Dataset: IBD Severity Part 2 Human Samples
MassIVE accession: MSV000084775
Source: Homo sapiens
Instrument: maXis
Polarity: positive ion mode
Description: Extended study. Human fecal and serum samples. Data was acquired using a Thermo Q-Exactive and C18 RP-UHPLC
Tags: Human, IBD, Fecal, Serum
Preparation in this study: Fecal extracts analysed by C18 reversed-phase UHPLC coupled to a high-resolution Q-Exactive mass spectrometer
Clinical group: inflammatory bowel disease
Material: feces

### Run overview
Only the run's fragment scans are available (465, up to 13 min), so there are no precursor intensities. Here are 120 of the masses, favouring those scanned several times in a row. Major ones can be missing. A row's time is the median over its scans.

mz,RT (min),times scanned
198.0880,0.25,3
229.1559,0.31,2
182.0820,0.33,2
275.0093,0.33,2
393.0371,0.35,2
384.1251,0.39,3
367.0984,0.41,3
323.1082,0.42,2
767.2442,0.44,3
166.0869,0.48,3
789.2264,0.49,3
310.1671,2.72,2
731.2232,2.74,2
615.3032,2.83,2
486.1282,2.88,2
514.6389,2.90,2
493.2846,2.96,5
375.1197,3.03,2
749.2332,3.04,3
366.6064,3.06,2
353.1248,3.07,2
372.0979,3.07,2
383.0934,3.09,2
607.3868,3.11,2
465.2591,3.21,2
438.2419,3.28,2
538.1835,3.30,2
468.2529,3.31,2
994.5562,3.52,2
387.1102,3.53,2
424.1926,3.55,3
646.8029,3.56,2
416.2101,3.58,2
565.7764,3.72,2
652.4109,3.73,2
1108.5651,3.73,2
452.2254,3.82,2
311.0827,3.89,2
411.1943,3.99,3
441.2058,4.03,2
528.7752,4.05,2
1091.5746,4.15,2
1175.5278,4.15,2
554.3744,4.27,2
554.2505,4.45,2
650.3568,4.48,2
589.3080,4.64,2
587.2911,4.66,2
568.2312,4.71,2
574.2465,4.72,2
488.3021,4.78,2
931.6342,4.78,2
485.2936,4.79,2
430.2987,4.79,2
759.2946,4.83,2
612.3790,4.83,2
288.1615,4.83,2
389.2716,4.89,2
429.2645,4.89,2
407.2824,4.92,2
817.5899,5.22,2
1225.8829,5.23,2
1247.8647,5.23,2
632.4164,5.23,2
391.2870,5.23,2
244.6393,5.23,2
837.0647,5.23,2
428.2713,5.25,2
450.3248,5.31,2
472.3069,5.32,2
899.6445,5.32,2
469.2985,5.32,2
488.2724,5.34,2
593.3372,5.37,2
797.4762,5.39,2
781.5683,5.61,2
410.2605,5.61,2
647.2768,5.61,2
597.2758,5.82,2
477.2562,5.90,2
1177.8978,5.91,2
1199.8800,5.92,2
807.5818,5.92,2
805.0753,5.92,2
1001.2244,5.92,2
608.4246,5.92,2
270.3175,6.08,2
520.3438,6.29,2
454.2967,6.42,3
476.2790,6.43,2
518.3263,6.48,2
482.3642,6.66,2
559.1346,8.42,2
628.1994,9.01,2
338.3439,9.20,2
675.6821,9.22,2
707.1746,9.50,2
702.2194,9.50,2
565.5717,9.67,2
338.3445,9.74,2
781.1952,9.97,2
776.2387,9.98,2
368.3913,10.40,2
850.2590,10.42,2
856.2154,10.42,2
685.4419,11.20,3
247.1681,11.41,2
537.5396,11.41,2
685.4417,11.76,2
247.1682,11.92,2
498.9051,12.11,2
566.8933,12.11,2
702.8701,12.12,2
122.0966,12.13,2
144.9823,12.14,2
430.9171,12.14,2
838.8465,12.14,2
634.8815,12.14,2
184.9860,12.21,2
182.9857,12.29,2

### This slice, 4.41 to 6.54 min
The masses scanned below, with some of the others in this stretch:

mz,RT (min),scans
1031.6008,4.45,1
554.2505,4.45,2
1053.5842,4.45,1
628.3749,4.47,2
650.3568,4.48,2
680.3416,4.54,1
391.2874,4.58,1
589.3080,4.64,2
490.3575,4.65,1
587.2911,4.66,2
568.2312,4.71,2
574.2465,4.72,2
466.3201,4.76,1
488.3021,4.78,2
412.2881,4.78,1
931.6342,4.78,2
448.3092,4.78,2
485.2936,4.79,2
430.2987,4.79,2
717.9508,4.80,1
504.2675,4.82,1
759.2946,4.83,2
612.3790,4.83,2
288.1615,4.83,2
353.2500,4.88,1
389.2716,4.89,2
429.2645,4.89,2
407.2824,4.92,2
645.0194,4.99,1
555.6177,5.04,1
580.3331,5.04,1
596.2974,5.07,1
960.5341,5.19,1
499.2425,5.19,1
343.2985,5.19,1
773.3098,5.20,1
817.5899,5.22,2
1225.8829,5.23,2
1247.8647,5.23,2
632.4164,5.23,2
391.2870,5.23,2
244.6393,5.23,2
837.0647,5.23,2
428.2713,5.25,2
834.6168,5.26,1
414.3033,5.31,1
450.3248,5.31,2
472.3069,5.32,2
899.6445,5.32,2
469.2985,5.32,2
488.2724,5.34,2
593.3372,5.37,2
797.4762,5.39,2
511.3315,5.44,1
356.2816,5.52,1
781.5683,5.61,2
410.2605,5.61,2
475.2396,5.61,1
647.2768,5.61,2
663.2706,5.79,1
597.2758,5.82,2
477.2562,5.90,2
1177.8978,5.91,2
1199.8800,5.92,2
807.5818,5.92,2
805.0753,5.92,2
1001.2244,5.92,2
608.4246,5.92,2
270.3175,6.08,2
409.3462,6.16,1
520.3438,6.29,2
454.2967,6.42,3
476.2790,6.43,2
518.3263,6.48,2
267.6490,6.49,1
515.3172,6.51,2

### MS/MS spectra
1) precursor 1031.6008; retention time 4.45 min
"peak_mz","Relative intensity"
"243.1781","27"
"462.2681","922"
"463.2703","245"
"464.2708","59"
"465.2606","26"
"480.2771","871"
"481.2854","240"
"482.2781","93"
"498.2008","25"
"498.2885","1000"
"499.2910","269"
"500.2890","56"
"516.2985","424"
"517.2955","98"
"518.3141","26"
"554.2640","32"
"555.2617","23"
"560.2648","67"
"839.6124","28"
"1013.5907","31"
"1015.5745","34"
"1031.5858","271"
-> Ion formula C52H91N2O14S2+; adduct and structure open.

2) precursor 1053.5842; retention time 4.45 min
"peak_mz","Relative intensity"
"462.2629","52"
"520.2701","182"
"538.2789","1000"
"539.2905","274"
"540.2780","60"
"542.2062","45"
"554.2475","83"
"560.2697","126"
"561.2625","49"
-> Ion formula C52H90N2NaO14S2+; adduct and structure open. This ion alone may not settle the call. Some main peaks are unassigned, so the spectrum may be mixed.

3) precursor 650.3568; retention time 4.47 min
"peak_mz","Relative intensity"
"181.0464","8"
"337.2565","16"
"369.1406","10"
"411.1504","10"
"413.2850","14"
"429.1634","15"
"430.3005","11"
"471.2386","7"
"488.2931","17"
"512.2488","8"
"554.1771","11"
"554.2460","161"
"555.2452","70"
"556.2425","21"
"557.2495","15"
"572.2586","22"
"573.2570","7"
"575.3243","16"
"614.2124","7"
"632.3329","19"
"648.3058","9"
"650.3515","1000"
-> Ion C32H53NNaO11+, likely [M+Na]+ of C32H53NO11; structure open. This ion alone may not settle the call.
Peak formulas, by exact mass: m/z 181.0464 C7H10NaO4+ | m/z 337.2565 C17H37O6+ | m/z 512.2488 C25H38NO10+ | m/z 632.3329 C32H51NNaO10+ (loss of H2O) | m/z 650.3515 C32H53NNaO11+ precursor

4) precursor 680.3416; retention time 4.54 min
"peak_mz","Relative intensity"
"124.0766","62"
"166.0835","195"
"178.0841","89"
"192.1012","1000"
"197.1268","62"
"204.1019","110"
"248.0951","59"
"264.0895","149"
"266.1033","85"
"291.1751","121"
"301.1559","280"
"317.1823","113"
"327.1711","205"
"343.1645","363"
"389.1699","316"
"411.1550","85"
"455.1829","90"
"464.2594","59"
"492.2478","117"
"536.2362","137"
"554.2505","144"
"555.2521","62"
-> Level 4: C38H42FN7O4 | [M+H]+.
Peak formulas, by exact mass: m/z 124.0766 C4H11FNO2+ | m/z 197.1268 C10H17N2O2+ | m/z 264.0895 C13H13FN2O3+•

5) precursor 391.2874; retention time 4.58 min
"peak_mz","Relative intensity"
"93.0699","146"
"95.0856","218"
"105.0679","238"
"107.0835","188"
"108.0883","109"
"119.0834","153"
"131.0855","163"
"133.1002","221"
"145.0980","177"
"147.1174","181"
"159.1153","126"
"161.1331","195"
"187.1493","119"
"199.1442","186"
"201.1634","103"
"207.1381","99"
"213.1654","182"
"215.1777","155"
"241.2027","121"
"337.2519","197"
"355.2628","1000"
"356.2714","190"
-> Ion formula C24H39O4+; adduct and structure open.
Peak formulas, by exact mass: m/z 93.0699 C7H9+ | m/z 95.0856 C7H11+ | m/z 131.0855 C10H11+ | m/z 133.1002 C10H13+ | m/z 159.1153 C12H15+ | m/z 201.1634 C15H21+ | m/z 215.1777 C16H23+ | m/z 337.2519 C24H33O+ (loss of 3 H2O) | m/z 355.2628 C24H35O2+ (loss of 2 H2O)

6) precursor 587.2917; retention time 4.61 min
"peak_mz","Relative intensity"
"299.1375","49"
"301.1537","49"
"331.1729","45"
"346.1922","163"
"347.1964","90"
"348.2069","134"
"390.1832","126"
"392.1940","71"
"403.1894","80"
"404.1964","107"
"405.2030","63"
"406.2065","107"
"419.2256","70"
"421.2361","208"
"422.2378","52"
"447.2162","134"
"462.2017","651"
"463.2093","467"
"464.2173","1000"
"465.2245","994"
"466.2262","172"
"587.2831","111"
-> Ion C33H39N4O6+, likely [M+H]+ of C33H38N4O6; structure open.
Peak formulas, by exact mass: m/z 299.1375 C17H19N2O3+ | m/z 301.1537 C17H21N2O3+ | m/z 331.1729 C17H23N4O3+ | m/z 346.1922 C24H26O2+• | m/z 390.1832 C28H24NO+ | m/z 392.1940 C23H26N3O3+ | m/z 403.1894 C26H27O4+ | m/z 406.2065 C21H30N2O6+• | m/z 419.2256 C21H31N4O5+ | m/z 463.2093 C28H31O6+ | m/z 587.2831 C33H39N4O6+ precursor

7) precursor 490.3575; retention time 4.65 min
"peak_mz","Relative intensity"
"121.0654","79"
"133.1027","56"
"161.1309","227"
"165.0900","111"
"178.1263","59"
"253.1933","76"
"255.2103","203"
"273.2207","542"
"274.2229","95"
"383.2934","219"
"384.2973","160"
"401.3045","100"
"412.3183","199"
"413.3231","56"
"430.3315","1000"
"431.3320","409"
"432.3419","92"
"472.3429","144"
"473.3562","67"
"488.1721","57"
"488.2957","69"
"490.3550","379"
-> Ion C29H48NO5+, likely [M+H]+ of C29H47NO5; structure open. Likely class: Steroids and steroid derivatives.
Peak formulas, by exact mass: m/z 161.1309 C12H17+ | m/z 165.0900 C10H13O2+ | m/z 253.1933 C19H25+ | m/z 255.2103 C19H27+ | m/z 273.2207 C19H29O+ | m/z 383.2934 C26H39O2+ | m/z 401.3045 C26H41O3+ (loss of C3H7NO2) | m/z 412.3183 C27H42NO2+ (loss of C2H6O3) | m/z 430.3315 C27H44NO3+ (loss of C2H4O2) | m/z 490.3550 C29H48NO5+ precursor
Candidates for C29H47NO5 [M+H]+, with the chance of each: CC(=O)OC1CC(CO)CNC12OC1CC3C4CCC5CC(O)CCC5(C)C4CCC3(C)C1C2C (in silico): 0.15 | CC(=O)OC1CCC2(C)C(CCC3C2CCC2(C)C3CC3OC4(NCC(CO)CC4O)C(C)C32)C1 (in silico): 0.03 | none of these: 0.82

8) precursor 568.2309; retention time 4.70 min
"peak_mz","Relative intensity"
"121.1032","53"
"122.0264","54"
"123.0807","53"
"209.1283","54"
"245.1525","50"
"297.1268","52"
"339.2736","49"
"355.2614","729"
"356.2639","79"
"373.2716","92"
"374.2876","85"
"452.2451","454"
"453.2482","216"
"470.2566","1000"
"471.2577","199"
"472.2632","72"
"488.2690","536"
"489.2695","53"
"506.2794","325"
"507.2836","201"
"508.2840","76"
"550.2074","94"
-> Precursor loses SO3 to 488.2690. Small ions: 123.0807 C8H11O+. No confident formula. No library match.

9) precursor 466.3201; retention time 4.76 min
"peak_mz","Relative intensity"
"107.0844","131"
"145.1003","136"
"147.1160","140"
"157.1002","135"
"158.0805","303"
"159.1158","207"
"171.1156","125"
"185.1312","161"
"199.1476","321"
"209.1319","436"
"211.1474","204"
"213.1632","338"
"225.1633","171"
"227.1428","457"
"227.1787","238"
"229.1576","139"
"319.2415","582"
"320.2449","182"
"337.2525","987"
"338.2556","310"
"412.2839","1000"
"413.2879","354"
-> glycocholic acid, C26H43NO6, [M+H]+, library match (level 2). SMILES OC1CC2C(C(O)CC3CC(O)CCC32C)C2CCC(C(C)CCC(=O)NCC(=O)O)C12C Regioisomers cannot be ruled out by MS2.
Peak formulas, by exact mass: m/z 107.0844 C8H11+ | m/z 145.1003 C11H13+ | m/z 147.1160 C11H15+ | m/z 157.1002 C12H13+ | m/z 158.0805 C7H12NO3+ (*C(C)CCC(=O)NCC(=O)O) | m/z 159.1158 C12H15+ | m/z 171.1156 C13H15+ | m/z 185.1312 C14H17+ | m/z 199.1476 C15H19+ | m/z 209.1319 C16H17+ | m/z 211.1474 C16H19+ | m/z 213.1632 C16H21+ | m/z 225.1633 C17H21+ | m/z 227.1428 C16H19O+ | m/z 227.1787 C17H23+ | m/z 229.1576 C16H21O+ | m/z 319.2415 C24H31+ | m/z 337.2525 C24H33O+ | m/z 412.2839 C26H38NO3+ (loss of 3 H2O)

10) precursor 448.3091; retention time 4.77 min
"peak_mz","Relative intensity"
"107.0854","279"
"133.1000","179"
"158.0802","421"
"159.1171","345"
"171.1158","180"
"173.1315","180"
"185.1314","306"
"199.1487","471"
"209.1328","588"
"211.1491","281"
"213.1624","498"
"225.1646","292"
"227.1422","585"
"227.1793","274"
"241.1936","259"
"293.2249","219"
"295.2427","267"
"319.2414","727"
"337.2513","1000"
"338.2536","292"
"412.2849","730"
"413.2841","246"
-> Appears at about the same time as scan 9, and together they fit one molecule, C26H43NO6, as [M+H]+ there and [M+H-H2O]+ here. So this ion is probably C26H42NO5+.
Peak formulas, by exact mass: m/z 107.0854 C8H11+ | m/z 133.1000 C10H13+ | m/z 158.0802 C7H12NO3+ | m/z 171.1158 C13H15+ | m/z 173.1315 C13H17+ | m/z 185.1314 C14H17+ | m/z 213.1624 C16H21+ | m/z 227.1422 C16H19O+ | m/z 227.1793 C17H23+ | m/z 241.1936 C18H25+ | m/z 319.2414 C24H31+ | m/z 337.2513 C24H33O+ | m/z 412.2849 C26H38NO3+ (loss of 2 H2O)

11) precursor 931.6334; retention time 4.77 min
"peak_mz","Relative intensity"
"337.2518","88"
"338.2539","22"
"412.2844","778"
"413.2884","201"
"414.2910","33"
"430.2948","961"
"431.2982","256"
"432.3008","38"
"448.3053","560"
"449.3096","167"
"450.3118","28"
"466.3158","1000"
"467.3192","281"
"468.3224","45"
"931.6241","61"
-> Elutes with scan 9, and together they fit one molecule, C26H43NO6, as [M+H]+ there and [2M+H]+ here. That would make the ion C52H87N2O12+.
Peak formulas, by exact mass: m/z 337.2518 C24H33O+ | m/z 931.6241 C52H87N2O12+ precursor

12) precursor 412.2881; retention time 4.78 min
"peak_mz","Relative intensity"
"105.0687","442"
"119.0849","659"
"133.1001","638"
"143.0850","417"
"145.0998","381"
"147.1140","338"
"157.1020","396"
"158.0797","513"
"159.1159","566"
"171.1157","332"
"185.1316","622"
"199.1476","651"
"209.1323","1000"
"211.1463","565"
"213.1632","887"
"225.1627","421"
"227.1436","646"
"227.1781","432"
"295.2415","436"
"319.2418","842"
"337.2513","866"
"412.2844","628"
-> Ion formula C26H38NO3+; adduct and structure open. Likely class: Steroids and steroid derivatives. May be an in-source fragment.
Peak formulas, by exact mass: m/z 105.0687 C8H9+ | m/z 119.0849 C9H11+ | m/z 133.1001 C10H13+ | m/z 143.0850 C11H11+ | m/z 145.0998 C11H13+ | m/z 158.0797 C7H12NO3+ | m/z 159.1159 C12H15+ | m/z 171.1157 C13H15+ | m/z 185.1316 C14H17+ | m/z 199.1476 C15H19+ | m/z 209.1323 C16H17+ | m/z 211.1463 C16H19+ | m/z 213.1632 C16H21+ | m/z 225.1627 C17H21+ | m/z 227.1781 C17H23+ | m/z 295.2415 C22H31+ | m/z 319.2418 C24H31+ (loss of C2H7NO3) | m/z 337.2513 C24H33O+ (loss of C2H5NO2) | m/z 412.2844 C26H38NO3+ precursor

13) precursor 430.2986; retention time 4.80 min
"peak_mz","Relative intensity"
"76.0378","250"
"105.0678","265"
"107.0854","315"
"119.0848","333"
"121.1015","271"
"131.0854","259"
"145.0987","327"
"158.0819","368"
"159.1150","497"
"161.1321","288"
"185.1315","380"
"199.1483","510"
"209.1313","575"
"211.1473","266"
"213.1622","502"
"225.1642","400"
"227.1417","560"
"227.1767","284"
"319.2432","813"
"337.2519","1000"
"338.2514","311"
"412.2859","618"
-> Comes out with scan 9, and together they fit one molecule, C26H43NO6, as [M+H]+ there and [M+H-2H2O]+ here. The ion is then C26H40NO4+.
Peak formulas, by exact mass: m/z 107.0854 C8H11+ | m/z 119.0848 C9H11+ | m/z 121.1015 C9H13+ | m/z 131.0854 C10H11+ | m/z 159.1150 C12H15+ | m/z 161.1321 C12H17+ | m/z 185.1315 C14H17+ | m/z 209.1313 C16H17+ | m/z 211.1473 C16H19+ | m/z 213.1622 C16H21+ | m/z 227.1417 C16H19O+ | m/z 227.1767 C17H23+ | m/z 337.2519 C24H33O+ (loss of C2H7NO3)

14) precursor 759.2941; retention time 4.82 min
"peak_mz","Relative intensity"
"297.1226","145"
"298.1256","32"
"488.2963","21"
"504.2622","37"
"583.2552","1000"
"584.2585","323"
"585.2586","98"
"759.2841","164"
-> Ion C39H43N4O12+, likely [M+H]+ of C39H42N4O12; structure open. Likely class: Tetrapyrroles and derivatives.
Peak formulas, by exact mass: m/z 297.1226 C17H17N2O3+ | m/z 759.2841 C39H43N4O12+ precursor

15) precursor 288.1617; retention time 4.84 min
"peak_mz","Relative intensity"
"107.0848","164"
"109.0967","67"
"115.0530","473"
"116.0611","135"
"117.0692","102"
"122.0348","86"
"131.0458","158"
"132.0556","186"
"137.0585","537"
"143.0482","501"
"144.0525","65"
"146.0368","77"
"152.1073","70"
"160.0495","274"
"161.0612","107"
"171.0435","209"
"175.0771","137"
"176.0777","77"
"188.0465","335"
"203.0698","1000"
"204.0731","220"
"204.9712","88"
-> Ion formula C17H22NO3+; adduct and structure open.
Peak formulas, by exact mass: m/z 107.0848 C8H11+ | m/z 115.0530 C9H7+ | m/z 116.0611 C9H8+• | m/z 117.0692 C9H9+ | m/z 132.0556 C9H8O+• | m/z 137.0585 C8H9O2+ | m/z 143.0482 C10H7O+ | m/z 171.0435 C11H7O2+ | m/z 188.0465 C11H8O3+• | m/z 203.0698 C12H11O3+ (loss of C5H11N)

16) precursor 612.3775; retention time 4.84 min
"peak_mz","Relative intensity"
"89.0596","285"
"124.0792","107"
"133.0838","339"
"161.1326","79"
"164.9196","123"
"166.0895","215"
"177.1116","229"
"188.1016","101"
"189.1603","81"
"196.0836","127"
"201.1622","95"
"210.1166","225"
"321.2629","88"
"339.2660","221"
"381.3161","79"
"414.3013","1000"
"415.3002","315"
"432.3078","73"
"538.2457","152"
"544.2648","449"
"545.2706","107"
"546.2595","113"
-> Ion formula C32H54NO10+; adduct and structure open. Some main peaks are unassigned, so the spectrum may be mixed.

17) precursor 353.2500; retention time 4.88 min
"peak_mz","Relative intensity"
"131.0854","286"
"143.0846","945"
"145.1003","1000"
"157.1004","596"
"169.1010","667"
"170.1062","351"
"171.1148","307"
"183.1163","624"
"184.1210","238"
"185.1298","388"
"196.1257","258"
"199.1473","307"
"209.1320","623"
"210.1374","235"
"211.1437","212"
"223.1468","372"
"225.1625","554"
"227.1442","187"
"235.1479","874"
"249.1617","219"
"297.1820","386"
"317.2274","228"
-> Ion formula C24H33O2+; adduct and structure open. May be an in-source fragment.
Peak formulas, by exact mass: m/z 131.0854 C10H11+ | m/z 143.0846 C11H11+ | m/z 145.1003 C11H13+ | m/z 157.1004 C12H13+ | m/z 169.1010 C13H13+ | m/z 171.1148 C13H15+ | m/z 183.1163 C14H15+ | m/z 199.1473 C15H19+ | m/z 209.1320 C16H17+ | m/z 223.1468 C17H19+ | m/z 225.1625 C17H21+ | m/z 235.1479 C18H19+ | m/z 249.1617 C19H21+ | m/z 297.1820 C20H25O2+ (loss of C4H8)

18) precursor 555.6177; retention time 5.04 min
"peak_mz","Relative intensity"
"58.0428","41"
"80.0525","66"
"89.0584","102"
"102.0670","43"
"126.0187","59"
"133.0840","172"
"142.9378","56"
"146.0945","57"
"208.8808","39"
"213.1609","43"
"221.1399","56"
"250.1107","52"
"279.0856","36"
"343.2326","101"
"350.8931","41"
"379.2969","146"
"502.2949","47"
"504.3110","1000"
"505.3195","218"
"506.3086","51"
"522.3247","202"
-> Small ions: 126.0187 C5H4NO3+, 89.0584 C4H9O2+. No confident formula. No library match.

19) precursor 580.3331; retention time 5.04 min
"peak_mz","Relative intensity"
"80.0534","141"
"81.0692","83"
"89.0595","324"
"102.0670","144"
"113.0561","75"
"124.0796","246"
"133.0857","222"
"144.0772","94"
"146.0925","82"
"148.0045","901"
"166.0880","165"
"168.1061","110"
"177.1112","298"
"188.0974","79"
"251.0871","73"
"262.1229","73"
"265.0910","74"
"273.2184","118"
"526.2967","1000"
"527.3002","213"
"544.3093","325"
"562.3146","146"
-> Ion C29H51NNaO7S+, likely [M+Na]+ of C29H51NO7S; structure open.
Peak formulas, by exact mass: m/z 81.0692 C6H9+ | m/z 113.0561 C4H10NaO2+ | m/z 144.0772 C8H11NNa+ | m/z 146.0925 C8H13NNa+ | m/z 148.0045 C4H6NO3S+ | m/z 166.0880 C6H16NO2S+ | m/z 562.3146 C29H49NNaO6S+ (loss of H2O)
Candidates for C29H51NO7S [M+Na]+, with the chance of each: CC(CCCC(C)C1CCC2C3C(O)CC4CC(O)CCC4(C)C3CC(O)C12C)C(=O)NCCS(=O)(=O)O: 0.15 | CC(CCCC(C)C1CCC2C3C(O)CC4CC(O)CC(O)C4(C)C3CCC12C)C(=O)NCCS(=O)(=O)O: 0.05 | none of these: 0.80

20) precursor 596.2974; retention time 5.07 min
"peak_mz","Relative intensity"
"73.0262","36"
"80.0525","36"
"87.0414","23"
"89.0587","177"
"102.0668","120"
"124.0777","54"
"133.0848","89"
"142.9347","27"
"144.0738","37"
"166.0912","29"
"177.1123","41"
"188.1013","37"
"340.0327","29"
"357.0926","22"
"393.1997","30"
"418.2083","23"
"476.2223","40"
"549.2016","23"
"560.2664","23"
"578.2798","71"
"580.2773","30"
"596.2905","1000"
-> Precursor loses H2O to 578.2798, 2 H2O to 560.2664. Small ions: 89.0587 C4H9O2+. Often a marker: 89.0587 (polyethylene glycol unit); isomers are possible. No confident formula. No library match.

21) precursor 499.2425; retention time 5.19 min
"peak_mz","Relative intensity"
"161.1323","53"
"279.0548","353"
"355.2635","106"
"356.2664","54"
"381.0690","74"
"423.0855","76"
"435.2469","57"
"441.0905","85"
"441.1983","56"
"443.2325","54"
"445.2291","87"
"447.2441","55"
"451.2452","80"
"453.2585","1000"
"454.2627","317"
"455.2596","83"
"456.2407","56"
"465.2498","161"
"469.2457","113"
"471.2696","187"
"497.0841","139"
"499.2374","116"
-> Precursor loses H2S to 465.2498. Small ions: 161.1323 C12H17+. No confident formula. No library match.

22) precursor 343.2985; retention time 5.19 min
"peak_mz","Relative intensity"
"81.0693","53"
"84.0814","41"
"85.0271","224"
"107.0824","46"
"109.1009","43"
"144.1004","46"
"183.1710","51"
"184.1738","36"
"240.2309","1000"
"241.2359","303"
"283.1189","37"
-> Ion formula C19H39N2O3+; adduct and structure open.
Peak formulas, by exact mass: m/z 81.0693 C6H9+ | m/z 85.0271 C4H5O2+ | m/z 109.1009 C8H13+ | m/z 144.1004 C7H14NO2+ | m/z 240.2309 C15H30NO+

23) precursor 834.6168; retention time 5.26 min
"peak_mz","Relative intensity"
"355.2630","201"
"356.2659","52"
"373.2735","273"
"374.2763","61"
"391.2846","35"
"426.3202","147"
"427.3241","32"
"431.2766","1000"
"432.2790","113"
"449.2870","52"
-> Ion formula C48H84NO10+; adduct and structure open.
Peak formulas, by exact mass: m/z 355.2630 C24H35O2+ | m/z 373.2735 C24H37O3+ | m/z 426.3202 C24H44NO5+ | m/z 431.2766 C26H39O5+ | m/z 449.2870 C26H41O6+

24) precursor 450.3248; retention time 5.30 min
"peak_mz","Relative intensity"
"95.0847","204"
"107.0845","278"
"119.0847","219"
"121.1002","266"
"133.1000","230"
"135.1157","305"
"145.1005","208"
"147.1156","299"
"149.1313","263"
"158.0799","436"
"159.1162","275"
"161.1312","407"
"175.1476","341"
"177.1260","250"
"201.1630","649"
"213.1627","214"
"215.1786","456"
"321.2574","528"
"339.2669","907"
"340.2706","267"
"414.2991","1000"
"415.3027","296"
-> Level 2: Glycoursodeoxycholic acid | C26H43NO5 | [M+H]+ | CC(CCC(=O)NCC(=O)O)C1CCC2C3C(O)CC4CC(O)CCC4(C)C3CCC12C Could also be glycodeoxycholic acid (CC(CCC(=O)NCC(=O)O)C1CCC2C3CCC4CC(O)CCC4(C)C3CC(O)C12C).
Peak formulas, by exact mass: m/z 95.0847 C7H11+ | m/z 107.0845 C8H11+ | m/z 119.0847 C9H11+ | m/z 121.1002 C9H13+ | m/z 133.1000 C10H13+ | m/z 135.1157 C10H15+ | m/z 145.1005 C11H13+ | m/z 147.1156 C11H15+ | m/z 149.1313 C11H17+ | m/z 158.0799 C7H12NO3+ | m/z 159.1162 C12H15+ | m/z 161.1312 C12H17+ | m/z 175.1476 C13H19+ | m/z 177.1260 C12H17O+ | m/z 201.1630 C15H21+ | m/z 213.1627 C16H21+ | m/z 215.1786 C16H23+ | m/z 321.2574 C24H33+ | m/z 339.2669 C24H35O+ | m/z 414.2991 C26H40NO3+ (loss of 2 H2O)

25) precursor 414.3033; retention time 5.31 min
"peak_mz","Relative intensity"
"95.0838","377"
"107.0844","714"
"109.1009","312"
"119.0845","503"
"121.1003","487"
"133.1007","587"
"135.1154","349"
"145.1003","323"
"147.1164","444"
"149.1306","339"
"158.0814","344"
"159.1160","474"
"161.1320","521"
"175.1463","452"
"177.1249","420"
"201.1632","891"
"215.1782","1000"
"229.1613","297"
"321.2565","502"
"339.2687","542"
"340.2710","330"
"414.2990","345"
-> Comes out with scan 24, and together they fit one molecule, C26H43NO5, as [M+H]+ there and [M+H-2H2O]+ here. The ion is then C26H40NO3+.
Peak formulas, by exact mass: m/z 107.0844 C8H11+ | m/z 109.1009 C8H13+ | m/z 119.0845 C9H11+ | m/z 121.1003 C9H13+ | m/z 133.1007 C10H13+ | m/z 135.1154 C10H15+ | m/z 145.1003 C11H13+ | m/z 147.1164 C11H15+ | m/z 149.1306 C11H17+ | m/z 159.1160 C12H15+ | m/z 161.1320 C12H17+ | m/z 175.1463 C13H19+ | m/z 201.1632 C15H21+ | m/z 215.1782 C16H23+ | m/z 321.2565 C24H33+ (loss of C2H7NO3) | m/z 414.2990 C26H40NO3+ precursor

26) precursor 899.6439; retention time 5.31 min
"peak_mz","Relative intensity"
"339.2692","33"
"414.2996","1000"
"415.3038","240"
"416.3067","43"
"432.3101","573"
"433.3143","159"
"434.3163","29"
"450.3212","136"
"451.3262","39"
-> Appears at about the same time as scan 24, and together they fit one molecule, C26H43NO5, as [M+H]+ there and [2M+H]+ here. The ion is then C52H87N2O10+.
Peak formulas, by exact mass: m/z 414.2996 C26H40NO3+ | m/z 432.3101 C26H42NO4+

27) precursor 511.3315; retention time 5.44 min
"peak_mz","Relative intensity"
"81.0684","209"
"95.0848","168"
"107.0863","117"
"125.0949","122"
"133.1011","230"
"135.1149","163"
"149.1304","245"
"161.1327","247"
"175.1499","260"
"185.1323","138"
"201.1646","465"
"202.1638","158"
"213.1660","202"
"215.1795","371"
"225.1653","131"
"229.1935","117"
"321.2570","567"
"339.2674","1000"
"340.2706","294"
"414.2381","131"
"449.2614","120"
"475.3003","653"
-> Tentative composition C29H43N4O4+.
Peak formulas, by exact mass: m/z 81.0684 C6H9+ | m/z 95.0848 C7H11+ | m/z 125.0949 C8H13O+ | m/z 133.1011 C10H13+ | m/z 185.1323 C14H17+ | m/z 215.1795 C16H23+ | m/z 229.1935 C17H25+ | m/z 321.2570 C24H33+ | m/z 339.2674 C24H35O+
Candidates for C29H42N4O4 [M+H]+, with the chance of each: CC(CCC(=O)On1nnc2cccnc21)C1CCC2C3CCC4CC(O)CCC4(C)C3CC(O)C12C: 0.15 | none of these: 0.85

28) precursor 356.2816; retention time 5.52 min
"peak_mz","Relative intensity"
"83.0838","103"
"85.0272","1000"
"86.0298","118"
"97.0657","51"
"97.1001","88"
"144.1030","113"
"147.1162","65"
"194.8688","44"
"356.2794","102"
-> Ion formula C20H38NO4+; adduct and structure open.
Peak formulas, by exact mass: m/z 85.0272 C4H5O2+ | m/z 97.1001 C7H13+ | m/z 147.1162 C11H15+ | m/z 356.2794 C20H38NO4+ precursor

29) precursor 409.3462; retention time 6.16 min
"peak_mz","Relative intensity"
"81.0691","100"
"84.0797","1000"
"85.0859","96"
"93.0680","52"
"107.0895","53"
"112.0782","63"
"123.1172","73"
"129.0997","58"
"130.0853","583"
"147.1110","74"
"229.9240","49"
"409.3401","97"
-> Lipid FA 18:2 amide of lysine (C24H44N2O3, [M+H]+), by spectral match. Double-bond position and branching are not determined.
Peak formulas, by exact mass: m/z 81.0691 C6H9+ | m/z 84.0797 C5H10N+ | m/z 130.0853 C6H12NO2+ | m/z 147.1110 C6H15N2O2+ | m/z 409.3401 C24H45N2O3+ precursor

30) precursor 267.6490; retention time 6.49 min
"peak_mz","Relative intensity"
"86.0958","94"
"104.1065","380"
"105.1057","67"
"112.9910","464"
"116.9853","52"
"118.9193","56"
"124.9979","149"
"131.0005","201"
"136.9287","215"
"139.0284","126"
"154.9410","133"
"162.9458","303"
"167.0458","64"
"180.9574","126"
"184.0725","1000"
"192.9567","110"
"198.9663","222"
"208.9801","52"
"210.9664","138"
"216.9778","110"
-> No confident formula. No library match.

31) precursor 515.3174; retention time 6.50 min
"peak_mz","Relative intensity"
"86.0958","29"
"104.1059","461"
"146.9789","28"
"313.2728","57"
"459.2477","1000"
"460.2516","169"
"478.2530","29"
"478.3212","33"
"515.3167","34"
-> Precursor loses C4H8 to 459.2477. Small ions: 104.1059 C5H14NO+. Often a marker: 104.1059 (choline); isomers are possible. Ranked ion formulas (unconfirmed): C29H43N2O6+, score 0.08. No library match.

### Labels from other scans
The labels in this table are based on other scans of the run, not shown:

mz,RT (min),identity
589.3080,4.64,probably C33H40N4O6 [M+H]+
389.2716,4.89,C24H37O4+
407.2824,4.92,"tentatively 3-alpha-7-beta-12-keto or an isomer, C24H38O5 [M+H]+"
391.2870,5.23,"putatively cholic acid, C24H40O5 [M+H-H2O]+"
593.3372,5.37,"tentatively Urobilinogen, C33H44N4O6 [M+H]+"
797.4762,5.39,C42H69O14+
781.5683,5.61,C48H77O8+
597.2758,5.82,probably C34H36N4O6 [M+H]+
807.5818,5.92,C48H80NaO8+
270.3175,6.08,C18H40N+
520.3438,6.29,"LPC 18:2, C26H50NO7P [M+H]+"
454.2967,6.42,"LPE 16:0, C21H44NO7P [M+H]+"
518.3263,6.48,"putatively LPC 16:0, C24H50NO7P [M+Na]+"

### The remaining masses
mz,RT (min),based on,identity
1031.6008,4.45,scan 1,C52H91N2O14S2+
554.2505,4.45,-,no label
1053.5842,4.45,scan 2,probably C52H90N2NaO14S2+ (the spectrum may be mixed)
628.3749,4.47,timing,probably [M+H]+ of the molecule that gives 650.3568 (C32H53NO11)
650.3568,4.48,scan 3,probably C32H53NO11 [M+Na]+
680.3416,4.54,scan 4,probably C38H42FN7O4 [M+H]+
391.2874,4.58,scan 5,C24H39O4+
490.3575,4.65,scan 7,probably C29H47NO5 [M+H]+
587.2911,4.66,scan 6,probably C33H38N4O6 [M+H]+
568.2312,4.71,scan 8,no label
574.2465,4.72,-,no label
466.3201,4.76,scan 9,"putatively glycocholic acid, C26H43NO6 [M+H]+"
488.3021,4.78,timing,probably [M+Na]+ of the molecule that gives 466.3201 (putatively glycocholic acid)
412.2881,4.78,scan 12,C26H38NO3+
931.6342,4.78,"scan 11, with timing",probably [2M+H]+ of the molecule that gives 466.3201 (putatively glycocholic acid)
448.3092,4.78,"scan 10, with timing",probably [M+H-H2O]+ of the molecule that gives 466.3201 (putatively glycocholic acid)
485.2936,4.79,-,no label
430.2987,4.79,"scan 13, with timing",probably [M+H-2H2O]+ of the molecule that gives 466.3201 (putatively glycocholic acid)
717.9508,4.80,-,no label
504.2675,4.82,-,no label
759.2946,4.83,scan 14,probably C39H42N4O12 [M+H]+
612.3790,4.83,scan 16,probably C32H54NO10+ (the spectrum may be mixed)
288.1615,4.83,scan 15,C17H22NO3+
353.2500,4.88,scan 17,C24H33O2+
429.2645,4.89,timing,probably [M+Na]+ of the molecule that gives 407.2824 (tentatively 3-alpha-7-beta-12-keto or an isomer)
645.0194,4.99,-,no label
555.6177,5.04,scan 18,no label
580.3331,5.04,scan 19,probably C29H51NO7S [M+Na]+
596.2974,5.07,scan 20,no label
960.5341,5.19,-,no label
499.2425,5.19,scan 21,no label
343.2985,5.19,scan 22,C19H39N2O3+
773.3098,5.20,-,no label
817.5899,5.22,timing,probably [2M+H]+ of the molecule that gives 391.2870 (putatively cholic acid)
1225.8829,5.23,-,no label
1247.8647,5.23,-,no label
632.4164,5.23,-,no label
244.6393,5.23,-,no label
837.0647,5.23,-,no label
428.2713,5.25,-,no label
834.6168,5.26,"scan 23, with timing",probably [2M+NH4]+ of the molecule that gives 391.2870 (putatively cholic acid)
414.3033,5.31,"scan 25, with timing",probably [M+H-2H2O]+ of the molecule that gives 450.3248 (putatively Glycoursodeoxycholic acid or an isomer)
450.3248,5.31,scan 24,"putatively Glycoursodeoxycholic acid or an isomer, C26H43NO5 [M+H]+"
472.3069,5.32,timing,probably [M+Na]+ of the molecule that gives 450.3248 (putatively Glycoursodeoxycholic acid or an isomer)
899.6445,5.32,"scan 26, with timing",probably [2M+H]+ of the molecule that gives 450.3248 (putatively Glycoursodeoxycholic acid or an isomer)
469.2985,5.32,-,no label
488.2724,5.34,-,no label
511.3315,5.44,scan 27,tentatively C29H43N4O4+
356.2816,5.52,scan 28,C20H38NO4+
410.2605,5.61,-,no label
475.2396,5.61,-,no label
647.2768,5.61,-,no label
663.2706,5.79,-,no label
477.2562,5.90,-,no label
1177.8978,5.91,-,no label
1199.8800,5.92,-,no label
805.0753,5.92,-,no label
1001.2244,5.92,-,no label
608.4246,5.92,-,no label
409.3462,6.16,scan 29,"putatively FA 18:2 amide of lysine, C24H44N2O3 [M+H]+"
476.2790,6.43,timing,probably [M+Na]+ of the molecule that gives 454.2967 (LPE 16:0)
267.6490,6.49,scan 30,no label
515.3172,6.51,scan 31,no label

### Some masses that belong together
- At 4.48 min, 2 masses probably come from one molecule, C32H53NO11: 650.3568 [M+Na]+ and 628.3749 [M+H]+.
- At 4.76 min, 5 masses probably come from one molecule, putatively glycocholic acid (C26H43NO6): 466.3201 [M+H]+, 488.3021 [M+Na]+, 448.3092 [M+H-H2O]+, 430.2987 [M+H-2H2O]+ and 931.6342 [2M+H]+.
- At 4.92 min, 2 masses probably come from one molecule, tentatively 3-alpha-7-beta-12-keto or an isomer (C24H38O5): 407.2824 [M+H]+ and 429.2645 [M+Na]+.
- At 5.23 min, 3 masses probably come from one molecule, putatively cholic acid (C24H40O5): 391.2870 [M+H-H2O]+, 817.5899 [2M+H]+ and 834.6168 [2M+NH4]+.
- At 5.31 min, 4 masses probably come from one molecule, putatively Glycoursodeoxycholic acid or an isomer (C26H43NO5): 450.3248 [M+H]+, 472.3069 [M+Na]+, 414.3033 [M+H-2H2O]+ and 899.6445 [2M+H]+.
- At 6.42 min, 2 masses probably come from one molecule, LPE 16:0 (C21H44NO7P): 454.2967 [M+H]+ and 476.2790 [M+Na]+.